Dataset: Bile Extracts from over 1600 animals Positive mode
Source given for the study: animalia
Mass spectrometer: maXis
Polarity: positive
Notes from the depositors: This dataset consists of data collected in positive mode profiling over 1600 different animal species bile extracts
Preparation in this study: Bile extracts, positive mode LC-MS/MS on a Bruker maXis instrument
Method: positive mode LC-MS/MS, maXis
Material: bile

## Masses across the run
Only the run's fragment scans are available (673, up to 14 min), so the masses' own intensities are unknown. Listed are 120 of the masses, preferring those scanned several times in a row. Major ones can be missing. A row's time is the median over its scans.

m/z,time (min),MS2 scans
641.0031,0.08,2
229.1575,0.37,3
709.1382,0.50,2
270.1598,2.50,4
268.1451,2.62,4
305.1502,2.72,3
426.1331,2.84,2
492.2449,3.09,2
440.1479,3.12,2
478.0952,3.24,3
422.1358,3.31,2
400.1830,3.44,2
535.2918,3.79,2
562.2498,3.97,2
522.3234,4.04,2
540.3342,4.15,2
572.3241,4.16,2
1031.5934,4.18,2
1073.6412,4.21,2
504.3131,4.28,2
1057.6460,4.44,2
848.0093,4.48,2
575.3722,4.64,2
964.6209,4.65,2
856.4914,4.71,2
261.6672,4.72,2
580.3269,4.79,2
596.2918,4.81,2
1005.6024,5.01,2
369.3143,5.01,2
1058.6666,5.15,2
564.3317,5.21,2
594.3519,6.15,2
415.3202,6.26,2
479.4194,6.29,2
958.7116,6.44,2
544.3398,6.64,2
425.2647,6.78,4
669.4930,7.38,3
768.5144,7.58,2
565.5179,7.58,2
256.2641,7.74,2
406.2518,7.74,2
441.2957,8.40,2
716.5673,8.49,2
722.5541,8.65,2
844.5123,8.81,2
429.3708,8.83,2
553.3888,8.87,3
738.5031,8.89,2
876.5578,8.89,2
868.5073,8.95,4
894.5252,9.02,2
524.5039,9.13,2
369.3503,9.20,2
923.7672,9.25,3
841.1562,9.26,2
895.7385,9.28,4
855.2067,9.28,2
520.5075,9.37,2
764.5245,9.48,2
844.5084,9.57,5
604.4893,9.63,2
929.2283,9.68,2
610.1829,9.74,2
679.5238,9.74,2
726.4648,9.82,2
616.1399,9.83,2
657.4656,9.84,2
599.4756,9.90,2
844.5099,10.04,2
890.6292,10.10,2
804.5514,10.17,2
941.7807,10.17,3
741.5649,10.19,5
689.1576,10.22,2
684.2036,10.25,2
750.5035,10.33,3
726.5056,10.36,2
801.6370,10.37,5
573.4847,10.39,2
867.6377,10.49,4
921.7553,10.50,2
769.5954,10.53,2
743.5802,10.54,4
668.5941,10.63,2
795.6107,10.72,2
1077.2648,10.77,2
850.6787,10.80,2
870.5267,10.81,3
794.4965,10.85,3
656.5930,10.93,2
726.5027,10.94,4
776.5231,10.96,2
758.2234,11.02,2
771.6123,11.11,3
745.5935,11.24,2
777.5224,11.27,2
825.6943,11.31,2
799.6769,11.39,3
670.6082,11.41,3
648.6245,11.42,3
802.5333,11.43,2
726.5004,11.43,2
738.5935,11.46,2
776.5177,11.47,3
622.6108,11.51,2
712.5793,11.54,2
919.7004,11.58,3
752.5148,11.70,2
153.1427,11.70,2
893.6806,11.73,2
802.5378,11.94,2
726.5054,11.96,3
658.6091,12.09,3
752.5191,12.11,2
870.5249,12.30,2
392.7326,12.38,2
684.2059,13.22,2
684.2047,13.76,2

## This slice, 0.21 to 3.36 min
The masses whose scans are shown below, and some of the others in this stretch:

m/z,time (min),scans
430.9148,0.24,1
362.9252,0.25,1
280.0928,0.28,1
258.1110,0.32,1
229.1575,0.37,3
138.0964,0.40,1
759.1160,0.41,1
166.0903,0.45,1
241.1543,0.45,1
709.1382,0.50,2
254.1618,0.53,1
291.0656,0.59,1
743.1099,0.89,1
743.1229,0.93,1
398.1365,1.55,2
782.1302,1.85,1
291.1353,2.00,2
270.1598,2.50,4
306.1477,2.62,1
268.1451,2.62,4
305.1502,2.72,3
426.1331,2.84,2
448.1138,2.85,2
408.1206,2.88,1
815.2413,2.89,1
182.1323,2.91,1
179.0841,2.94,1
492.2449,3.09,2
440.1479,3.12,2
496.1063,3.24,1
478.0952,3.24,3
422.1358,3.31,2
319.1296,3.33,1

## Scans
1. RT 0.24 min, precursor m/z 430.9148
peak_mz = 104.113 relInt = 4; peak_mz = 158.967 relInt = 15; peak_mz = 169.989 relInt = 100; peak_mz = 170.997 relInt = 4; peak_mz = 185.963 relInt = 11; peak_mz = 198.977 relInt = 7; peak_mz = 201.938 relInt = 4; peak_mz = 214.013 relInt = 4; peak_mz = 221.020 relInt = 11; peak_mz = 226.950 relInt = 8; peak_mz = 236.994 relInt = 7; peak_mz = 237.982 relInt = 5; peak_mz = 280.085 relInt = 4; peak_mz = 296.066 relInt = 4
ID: Likely salt cluster ion. This scan alone may not settle the call. Estimated probability 0.65.

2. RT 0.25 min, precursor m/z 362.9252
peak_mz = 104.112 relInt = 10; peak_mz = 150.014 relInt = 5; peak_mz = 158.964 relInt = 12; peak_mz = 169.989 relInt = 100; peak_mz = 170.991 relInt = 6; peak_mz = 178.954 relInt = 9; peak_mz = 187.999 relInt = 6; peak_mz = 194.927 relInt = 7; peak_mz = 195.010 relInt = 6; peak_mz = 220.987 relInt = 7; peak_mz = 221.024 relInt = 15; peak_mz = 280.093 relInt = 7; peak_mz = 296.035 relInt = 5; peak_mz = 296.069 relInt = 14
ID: Likely salt cluster ion. This scan alone may not settle the call. Estimated probability 0.78.

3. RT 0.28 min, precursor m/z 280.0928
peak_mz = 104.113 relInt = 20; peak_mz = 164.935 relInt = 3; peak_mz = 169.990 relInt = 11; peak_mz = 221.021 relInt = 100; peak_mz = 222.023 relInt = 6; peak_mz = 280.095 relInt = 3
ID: Ion formula probably C8H20NNaO6P+. This scan alone may not settle the call. Much of the strong signal is not assigned to this ion.

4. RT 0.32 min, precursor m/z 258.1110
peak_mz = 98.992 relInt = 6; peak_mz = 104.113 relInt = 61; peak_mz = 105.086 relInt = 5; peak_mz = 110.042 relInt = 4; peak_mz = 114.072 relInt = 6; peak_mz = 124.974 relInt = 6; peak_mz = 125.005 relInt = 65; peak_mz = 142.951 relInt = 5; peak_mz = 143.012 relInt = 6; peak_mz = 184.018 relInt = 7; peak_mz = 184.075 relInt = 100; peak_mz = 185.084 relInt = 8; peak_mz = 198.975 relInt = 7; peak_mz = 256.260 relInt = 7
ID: Ion formula probably C8H21NO6P+. This scan alone may not settle the call. Much of the strong signal is not assigned to this ion.

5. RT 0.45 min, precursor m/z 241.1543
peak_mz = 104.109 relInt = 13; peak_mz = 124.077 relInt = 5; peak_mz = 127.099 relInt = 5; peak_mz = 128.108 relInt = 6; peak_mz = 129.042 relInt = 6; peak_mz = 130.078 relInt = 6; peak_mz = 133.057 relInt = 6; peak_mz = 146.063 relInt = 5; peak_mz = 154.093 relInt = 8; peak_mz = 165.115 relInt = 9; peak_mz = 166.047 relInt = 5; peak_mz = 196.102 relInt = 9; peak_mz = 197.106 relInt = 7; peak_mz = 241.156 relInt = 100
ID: The ion is C12H21N2O3+. This scan alone may not settle the call.

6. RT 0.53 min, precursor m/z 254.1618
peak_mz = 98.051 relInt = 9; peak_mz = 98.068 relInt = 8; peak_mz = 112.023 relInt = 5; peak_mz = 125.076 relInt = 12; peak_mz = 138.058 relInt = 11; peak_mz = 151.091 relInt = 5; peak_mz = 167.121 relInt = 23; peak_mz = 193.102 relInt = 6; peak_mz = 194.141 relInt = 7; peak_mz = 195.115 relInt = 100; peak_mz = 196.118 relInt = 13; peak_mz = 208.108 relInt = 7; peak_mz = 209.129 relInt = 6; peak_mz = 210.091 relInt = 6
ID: Ion formula probably C11H20N5O2+. This scan alone may not settle the call. Much of the strong signal is not assigned to this ion.

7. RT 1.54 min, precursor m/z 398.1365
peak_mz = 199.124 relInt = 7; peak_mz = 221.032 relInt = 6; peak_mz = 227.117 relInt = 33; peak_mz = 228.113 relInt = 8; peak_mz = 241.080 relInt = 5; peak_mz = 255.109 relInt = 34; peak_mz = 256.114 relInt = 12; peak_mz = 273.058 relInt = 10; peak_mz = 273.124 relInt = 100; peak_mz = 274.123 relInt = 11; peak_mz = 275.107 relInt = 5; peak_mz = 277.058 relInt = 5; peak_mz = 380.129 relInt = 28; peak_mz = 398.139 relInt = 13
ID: Ion formula probably C17H24N3O6S+. Estimated probability 0.76.
Peak assignments: 199.124 C13H15N2+ (C4H9NO6S lost); 227.117 C14H15N2O+ (C3H9NO5S lost); 228.113 C13H14N3O+ (C4H10O5S lost); 273.058 C15H13O3S+; 274.123 C11H20N3O3S+ (C6H4O3 lost); 380.129 C17H22N3O5S+ (H2O lost); 398.139 C17H24N3O6S+ (precursor)

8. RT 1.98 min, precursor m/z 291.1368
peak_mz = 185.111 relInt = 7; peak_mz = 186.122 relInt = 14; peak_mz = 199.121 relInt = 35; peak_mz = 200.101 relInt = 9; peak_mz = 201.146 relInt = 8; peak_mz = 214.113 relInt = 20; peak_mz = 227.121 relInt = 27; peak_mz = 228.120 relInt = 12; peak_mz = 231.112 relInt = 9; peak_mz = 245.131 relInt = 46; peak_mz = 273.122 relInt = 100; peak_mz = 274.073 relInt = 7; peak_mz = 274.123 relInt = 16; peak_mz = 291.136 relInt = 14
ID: Precursor loses CH2O2 to 245.131, CH2O2 + H2O to 227.121.

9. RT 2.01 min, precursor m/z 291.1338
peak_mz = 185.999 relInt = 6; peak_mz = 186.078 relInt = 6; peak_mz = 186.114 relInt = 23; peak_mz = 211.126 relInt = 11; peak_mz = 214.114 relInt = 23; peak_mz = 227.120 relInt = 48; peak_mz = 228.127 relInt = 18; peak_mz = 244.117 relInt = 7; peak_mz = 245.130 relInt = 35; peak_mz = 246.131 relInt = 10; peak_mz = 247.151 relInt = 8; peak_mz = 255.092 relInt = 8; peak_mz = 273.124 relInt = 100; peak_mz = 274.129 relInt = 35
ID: Likely formula C15H18N2O4 ([M+H]+, ion C15H19N2O4+). This scan alone may not settle the call. Estimated probability 0.77.
Peak assignments: 186.114 C9H16NO3+ (C6H3NO lost); 245.130 C14H17N2O2+ (CH2O2 lost); 273.124 C15H17N2O3+ (H2O lost)

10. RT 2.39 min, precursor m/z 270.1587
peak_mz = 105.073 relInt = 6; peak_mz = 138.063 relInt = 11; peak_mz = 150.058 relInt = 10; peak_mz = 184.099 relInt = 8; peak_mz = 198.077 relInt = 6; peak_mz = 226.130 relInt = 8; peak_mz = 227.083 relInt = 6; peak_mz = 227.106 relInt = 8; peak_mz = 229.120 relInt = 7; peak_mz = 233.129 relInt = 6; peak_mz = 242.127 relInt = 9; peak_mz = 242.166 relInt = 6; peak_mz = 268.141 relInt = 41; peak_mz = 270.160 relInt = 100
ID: Ranked ion formulas (unconfirmed): C16H20N3O+ 0.71. If right, neutral C16H19N3O, [M+H]+. Under C16H20N3O+: assigned product ions: 242.166 C15H20N3+, 242.127 C14H16N3O+. Precursor loses CO to 242.166, C2H4 to 242.127.

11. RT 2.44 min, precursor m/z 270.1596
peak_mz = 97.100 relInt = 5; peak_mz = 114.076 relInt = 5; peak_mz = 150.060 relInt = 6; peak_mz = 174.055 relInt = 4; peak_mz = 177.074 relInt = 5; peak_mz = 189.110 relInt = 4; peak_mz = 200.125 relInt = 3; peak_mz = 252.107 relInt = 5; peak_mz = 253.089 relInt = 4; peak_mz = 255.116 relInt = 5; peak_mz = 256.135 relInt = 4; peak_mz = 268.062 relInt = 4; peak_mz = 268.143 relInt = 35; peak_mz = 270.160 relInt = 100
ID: Ranked ion formulas (unconfirmed): C16H20N3O+ 0.10. Small ions: 97.100 C7H13+.

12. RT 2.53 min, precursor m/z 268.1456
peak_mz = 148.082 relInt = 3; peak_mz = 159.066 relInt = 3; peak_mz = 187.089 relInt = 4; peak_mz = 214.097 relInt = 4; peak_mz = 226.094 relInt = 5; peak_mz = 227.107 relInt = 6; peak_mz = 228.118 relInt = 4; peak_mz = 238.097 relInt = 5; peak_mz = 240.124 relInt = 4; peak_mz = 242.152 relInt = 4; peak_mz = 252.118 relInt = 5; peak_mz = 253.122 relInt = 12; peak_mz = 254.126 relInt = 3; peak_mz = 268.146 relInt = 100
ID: The ion is C16H18N3O+. This scan alone may not settle the call.

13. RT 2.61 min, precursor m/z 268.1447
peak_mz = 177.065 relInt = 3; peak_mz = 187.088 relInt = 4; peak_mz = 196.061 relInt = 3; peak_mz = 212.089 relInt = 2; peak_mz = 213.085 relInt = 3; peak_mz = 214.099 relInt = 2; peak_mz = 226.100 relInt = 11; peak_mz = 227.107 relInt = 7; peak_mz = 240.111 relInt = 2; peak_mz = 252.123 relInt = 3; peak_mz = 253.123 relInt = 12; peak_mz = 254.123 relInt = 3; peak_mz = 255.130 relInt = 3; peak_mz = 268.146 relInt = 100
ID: Ion formula probably C16H18N3O+. Estimated probability 0.53.
Peak assignments: 187.088 C11H11N2O+ (C5H7N lost); 214.099 C12H12N3O+ (C4H6 lost); 240.111 C14H14N3O+ (C2H4 lost); 268.146 C16H18N3O+ (precursor)

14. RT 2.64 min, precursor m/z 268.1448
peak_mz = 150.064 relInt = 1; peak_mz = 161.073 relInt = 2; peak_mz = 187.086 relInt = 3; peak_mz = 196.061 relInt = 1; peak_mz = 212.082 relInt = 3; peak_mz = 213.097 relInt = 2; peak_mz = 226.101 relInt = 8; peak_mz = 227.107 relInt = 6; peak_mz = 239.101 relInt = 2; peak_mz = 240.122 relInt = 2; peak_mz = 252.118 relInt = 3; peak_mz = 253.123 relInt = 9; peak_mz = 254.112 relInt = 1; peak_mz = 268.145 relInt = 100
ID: Ion formula probably C16H18N3O+.

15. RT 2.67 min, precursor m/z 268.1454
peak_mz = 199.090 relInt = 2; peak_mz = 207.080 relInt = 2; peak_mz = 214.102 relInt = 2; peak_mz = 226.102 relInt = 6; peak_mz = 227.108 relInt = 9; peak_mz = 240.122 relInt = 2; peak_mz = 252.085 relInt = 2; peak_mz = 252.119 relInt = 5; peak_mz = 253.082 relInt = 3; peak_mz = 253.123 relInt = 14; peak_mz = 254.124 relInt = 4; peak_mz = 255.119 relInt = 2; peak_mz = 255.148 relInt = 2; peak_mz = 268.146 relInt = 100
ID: The ion is C16H18N3O+. This scan alone may not settle the call.

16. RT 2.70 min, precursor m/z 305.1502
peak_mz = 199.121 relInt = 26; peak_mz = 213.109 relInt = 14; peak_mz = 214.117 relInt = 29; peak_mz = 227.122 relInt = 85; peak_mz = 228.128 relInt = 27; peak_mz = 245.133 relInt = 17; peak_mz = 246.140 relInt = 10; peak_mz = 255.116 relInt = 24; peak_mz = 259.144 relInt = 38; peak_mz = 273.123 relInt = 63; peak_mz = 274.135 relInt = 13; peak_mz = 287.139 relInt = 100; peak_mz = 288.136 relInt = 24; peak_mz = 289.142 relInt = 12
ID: Ion formula probably C16H21N2O4+. This scan alone may not settle the call.

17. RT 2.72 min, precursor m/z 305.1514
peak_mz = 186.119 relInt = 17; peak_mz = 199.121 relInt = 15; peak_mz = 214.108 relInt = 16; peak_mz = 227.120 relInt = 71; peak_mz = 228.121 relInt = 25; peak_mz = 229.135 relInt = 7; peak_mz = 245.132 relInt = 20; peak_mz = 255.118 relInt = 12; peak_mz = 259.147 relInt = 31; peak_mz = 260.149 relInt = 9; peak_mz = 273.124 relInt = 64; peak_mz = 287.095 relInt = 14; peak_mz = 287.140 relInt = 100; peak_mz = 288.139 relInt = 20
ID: Ion formula probably C16H21N2O4+. Estimated probability 0.58.
Peak assignments: 199.121 C13H15N2+ (C3H6O4 lost); 214.108 C10H16NO4+ (C6H5N lost); 227.120 C14H15N2O+ (C2H6O3 lost); 229.135 C14H17N2O+ (C2H4O3 lost); 273.124 C15H17N2O3+ (CH4O lost); 287.140 C16H19N2O3+ (H2O lost)

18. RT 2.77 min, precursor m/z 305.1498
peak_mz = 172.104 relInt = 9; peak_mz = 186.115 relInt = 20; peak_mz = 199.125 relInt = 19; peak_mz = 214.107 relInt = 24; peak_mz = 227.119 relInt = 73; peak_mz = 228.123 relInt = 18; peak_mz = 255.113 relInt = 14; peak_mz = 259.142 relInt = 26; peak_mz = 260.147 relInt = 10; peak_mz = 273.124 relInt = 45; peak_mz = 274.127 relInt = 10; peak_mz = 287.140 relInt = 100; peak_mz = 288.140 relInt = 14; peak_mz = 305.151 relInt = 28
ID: Ion formula probably C16H21N2O4+. Estimated probability 0.58.
Peak assignments: 214.107 C10H16NO4+ (C6H5N lost); 227.119 C14H15N2O+ (C2H6O3 lost); 255.113 C15H15N2O2+; 259.142 C15H19N2O2+ (CH2O2 lost); 273.124 C15H17N2O3+ (CH4O lost); 287.140 C16H19N2O3+ (H2O lost); 305.151 C16H21N2O4+ (precursor)

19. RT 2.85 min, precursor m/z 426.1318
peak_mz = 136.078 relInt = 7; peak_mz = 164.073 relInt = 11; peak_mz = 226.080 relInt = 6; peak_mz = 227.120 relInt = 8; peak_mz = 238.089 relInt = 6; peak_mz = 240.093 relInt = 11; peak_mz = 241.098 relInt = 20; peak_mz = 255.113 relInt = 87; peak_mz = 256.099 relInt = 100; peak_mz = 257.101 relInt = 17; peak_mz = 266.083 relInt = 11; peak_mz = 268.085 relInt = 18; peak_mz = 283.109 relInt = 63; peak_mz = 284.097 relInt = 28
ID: Ranked ion formulas (unconfirmed): C18H24N3O7S+ 0.39.

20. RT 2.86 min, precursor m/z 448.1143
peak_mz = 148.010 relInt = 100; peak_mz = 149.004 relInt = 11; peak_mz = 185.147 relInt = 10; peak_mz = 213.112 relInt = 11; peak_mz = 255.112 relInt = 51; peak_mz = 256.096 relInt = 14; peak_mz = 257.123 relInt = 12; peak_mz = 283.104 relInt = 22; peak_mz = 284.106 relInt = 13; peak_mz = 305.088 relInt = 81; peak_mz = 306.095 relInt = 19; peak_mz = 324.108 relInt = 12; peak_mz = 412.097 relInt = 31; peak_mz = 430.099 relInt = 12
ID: Ranked ion formulas (unconfirmed): C20H22N3O7S+ 0.10. Precursor loses 2 H2O to 412.097.

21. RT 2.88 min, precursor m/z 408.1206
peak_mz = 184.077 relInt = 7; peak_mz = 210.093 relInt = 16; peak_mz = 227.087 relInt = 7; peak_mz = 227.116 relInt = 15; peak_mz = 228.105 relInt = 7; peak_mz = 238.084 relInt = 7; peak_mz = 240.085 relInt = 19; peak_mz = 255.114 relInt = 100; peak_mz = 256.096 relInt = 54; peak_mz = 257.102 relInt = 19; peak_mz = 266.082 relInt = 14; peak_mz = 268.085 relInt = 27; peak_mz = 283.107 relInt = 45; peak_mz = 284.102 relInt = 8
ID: Ranked ion formulas (unconfirmed): C18H22N3O6S+ 0.43.

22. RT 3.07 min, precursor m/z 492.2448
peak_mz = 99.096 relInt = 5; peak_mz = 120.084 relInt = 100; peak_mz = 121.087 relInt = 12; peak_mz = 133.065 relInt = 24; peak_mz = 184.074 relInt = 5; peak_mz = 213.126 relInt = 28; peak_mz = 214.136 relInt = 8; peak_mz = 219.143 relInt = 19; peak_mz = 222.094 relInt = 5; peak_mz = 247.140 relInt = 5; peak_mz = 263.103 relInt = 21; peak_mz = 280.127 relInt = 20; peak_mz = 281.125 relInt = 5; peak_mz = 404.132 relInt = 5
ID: Ion formula probably C26H38NO6S+. This scan alone may not settle the call. Estimated probability 0.63.
Peak assignments: 120.084 C5H14NS+; 133.065 C9H9O+; 213.126 C15H17O+; 219.143 C11H23O2S+; 222.094 C12H16NOS+

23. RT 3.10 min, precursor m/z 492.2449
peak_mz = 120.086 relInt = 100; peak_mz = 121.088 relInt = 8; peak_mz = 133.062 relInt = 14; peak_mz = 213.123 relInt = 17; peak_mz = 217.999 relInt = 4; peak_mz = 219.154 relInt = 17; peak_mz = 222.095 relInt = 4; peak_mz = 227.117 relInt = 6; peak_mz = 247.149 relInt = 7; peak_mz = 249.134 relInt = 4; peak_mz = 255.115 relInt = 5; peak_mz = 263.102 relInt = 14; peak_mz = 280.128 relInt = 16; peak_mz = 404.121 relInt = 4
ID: Ion formula probably C26H38NO6S+. This scan alone may not settle the call.

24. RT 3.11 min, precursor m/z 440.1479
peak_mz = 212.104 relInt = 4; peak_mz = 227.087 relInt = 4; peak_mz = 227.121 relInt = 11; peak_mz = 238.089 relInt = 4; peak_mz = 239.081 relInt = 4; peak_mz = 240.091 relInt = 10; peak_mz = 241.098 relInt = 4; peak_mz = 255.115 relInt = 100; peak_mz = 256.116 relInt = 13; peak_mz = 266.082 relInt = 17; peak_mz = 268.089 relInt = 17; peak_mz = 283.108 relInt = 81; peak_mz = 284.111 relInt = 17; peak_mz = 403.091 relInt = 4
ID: Ranked ion formulas (unconfirmed): C19H26N3O7S+ 0.36.

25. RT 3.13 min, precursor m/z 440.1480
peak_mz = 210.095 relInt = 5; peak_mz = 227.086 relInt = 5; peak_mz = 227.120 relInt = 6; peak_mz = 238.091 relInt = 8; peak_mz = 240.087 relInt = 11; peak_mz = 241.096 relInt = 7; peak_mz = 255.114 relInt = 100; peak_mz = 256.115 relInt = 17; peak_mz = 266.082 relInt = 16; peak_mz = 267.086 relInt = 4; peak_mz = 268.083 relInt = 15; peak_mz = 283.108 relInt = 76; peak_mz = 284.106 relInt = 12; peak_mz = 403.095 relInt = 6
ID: Ranked ion formulas (unconfirmed): C19H26N3O7S+ 0.15.

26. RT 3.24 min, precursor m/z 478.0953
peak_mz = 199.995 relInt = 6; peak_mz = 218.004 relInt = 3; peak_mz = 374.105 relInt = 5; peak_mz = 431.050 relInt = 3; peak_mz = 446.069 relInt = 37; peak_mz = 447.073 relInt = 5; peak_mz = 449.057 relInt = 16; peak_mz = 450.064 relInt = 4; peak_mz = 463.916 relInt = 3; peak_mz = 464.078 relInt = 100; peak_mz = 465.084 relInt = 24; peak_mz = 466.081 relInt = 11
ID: Ranked ion formulas (unconfirmed): C25H20NO7S+ 0.15. Precursor loses CH4O to 446.069.

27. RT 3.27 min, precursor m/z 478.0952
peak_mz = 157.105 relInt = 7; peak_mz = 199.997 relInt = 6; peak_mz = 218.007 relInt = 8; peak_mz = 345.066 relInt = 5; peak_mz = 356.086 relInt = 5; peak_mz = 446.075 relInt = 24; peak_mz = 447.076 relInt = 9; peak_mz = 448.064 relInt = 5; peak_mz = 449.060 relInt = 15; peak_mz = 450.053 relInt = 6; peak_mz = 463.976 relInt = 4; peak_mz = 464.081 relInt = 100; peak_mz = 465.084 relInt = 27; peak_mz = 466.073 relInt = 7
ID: Ranked ion formulas (unconfirmed): C21H20NO12+ 0.30.

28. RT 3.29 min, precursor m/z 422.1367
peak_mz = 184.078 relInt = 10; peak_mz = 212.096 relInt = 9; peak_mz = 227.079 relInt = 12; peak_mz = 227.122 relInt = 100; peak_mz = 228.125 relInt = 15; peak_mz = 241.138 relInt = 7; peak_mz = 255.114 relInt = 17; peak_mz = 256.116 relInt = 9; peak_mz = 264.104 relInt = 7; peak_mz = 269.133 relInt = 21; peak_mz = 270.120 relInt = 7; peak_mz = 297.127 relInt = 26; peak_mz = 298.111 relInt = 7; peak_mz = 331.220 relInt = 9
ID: Ranked ion formulas (unconfirmed): C19H24N3O6S+ 0.29.

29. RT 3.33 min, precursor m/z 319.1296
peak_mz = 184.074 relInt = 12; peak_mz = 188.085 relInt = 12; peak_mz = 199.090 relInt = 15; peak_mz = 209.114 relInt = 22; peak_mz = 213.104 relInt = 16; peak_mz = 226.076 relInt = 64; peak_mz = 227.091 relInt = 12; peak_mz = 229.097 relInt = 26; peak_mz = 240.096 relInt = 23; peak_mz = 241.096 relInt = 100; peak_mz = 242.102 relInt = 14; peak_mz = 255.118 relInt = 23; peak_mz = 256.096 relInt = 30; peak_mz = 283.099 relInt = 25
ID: Ion formula probably C16H19N2O5+. This ion alone may not settle the call.

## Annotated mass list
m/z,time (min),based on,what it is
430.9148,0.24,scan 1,probably a salt cluster ion
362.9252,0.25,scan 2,probably a salt cluster ion
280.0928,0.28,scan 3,tentatively C8H20NNaO6P+ (the spectrum may be mixed)
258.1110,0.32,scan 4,tentatively C8H21NO6P+ (the spectrum may be mixed)
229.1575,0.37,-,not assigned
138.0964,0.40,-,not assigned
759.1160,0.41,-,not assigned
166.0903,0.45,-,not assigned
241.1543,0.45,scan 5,probably C12H21N2O3+
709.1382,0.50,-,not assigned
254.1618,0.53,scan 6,tentatively C11H20N5O2+ (the spectrum may be mixed)
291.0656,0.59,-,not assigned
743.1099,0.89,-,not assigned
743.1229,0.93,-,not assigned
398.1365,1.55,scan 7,tentatively C17H24N3O6S+
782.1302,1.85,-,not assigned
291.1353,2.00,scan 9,probably C15H18N2O4 [M+H]+
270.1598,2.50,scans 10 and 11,not assigned
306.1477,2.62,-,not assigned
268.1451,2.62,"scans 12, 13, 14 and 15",probably C16H18N3O+
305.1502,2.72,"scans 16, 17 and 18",tentatively C16H21N2O4+
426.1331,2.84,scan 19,not assigned
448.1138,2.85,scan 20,not assigned
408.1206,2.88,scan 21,not assigned
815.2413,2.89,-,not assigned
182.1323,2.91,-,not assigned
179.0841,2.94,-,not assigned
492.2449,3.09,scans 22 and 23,tentatively C26H38NO6S+
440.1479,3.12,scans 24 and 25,not assigned
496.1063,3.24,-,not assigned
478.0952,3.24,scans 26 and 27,not assigned
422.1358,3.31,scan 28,not assigned
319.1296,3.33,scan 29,tentatively C16H19N2O5+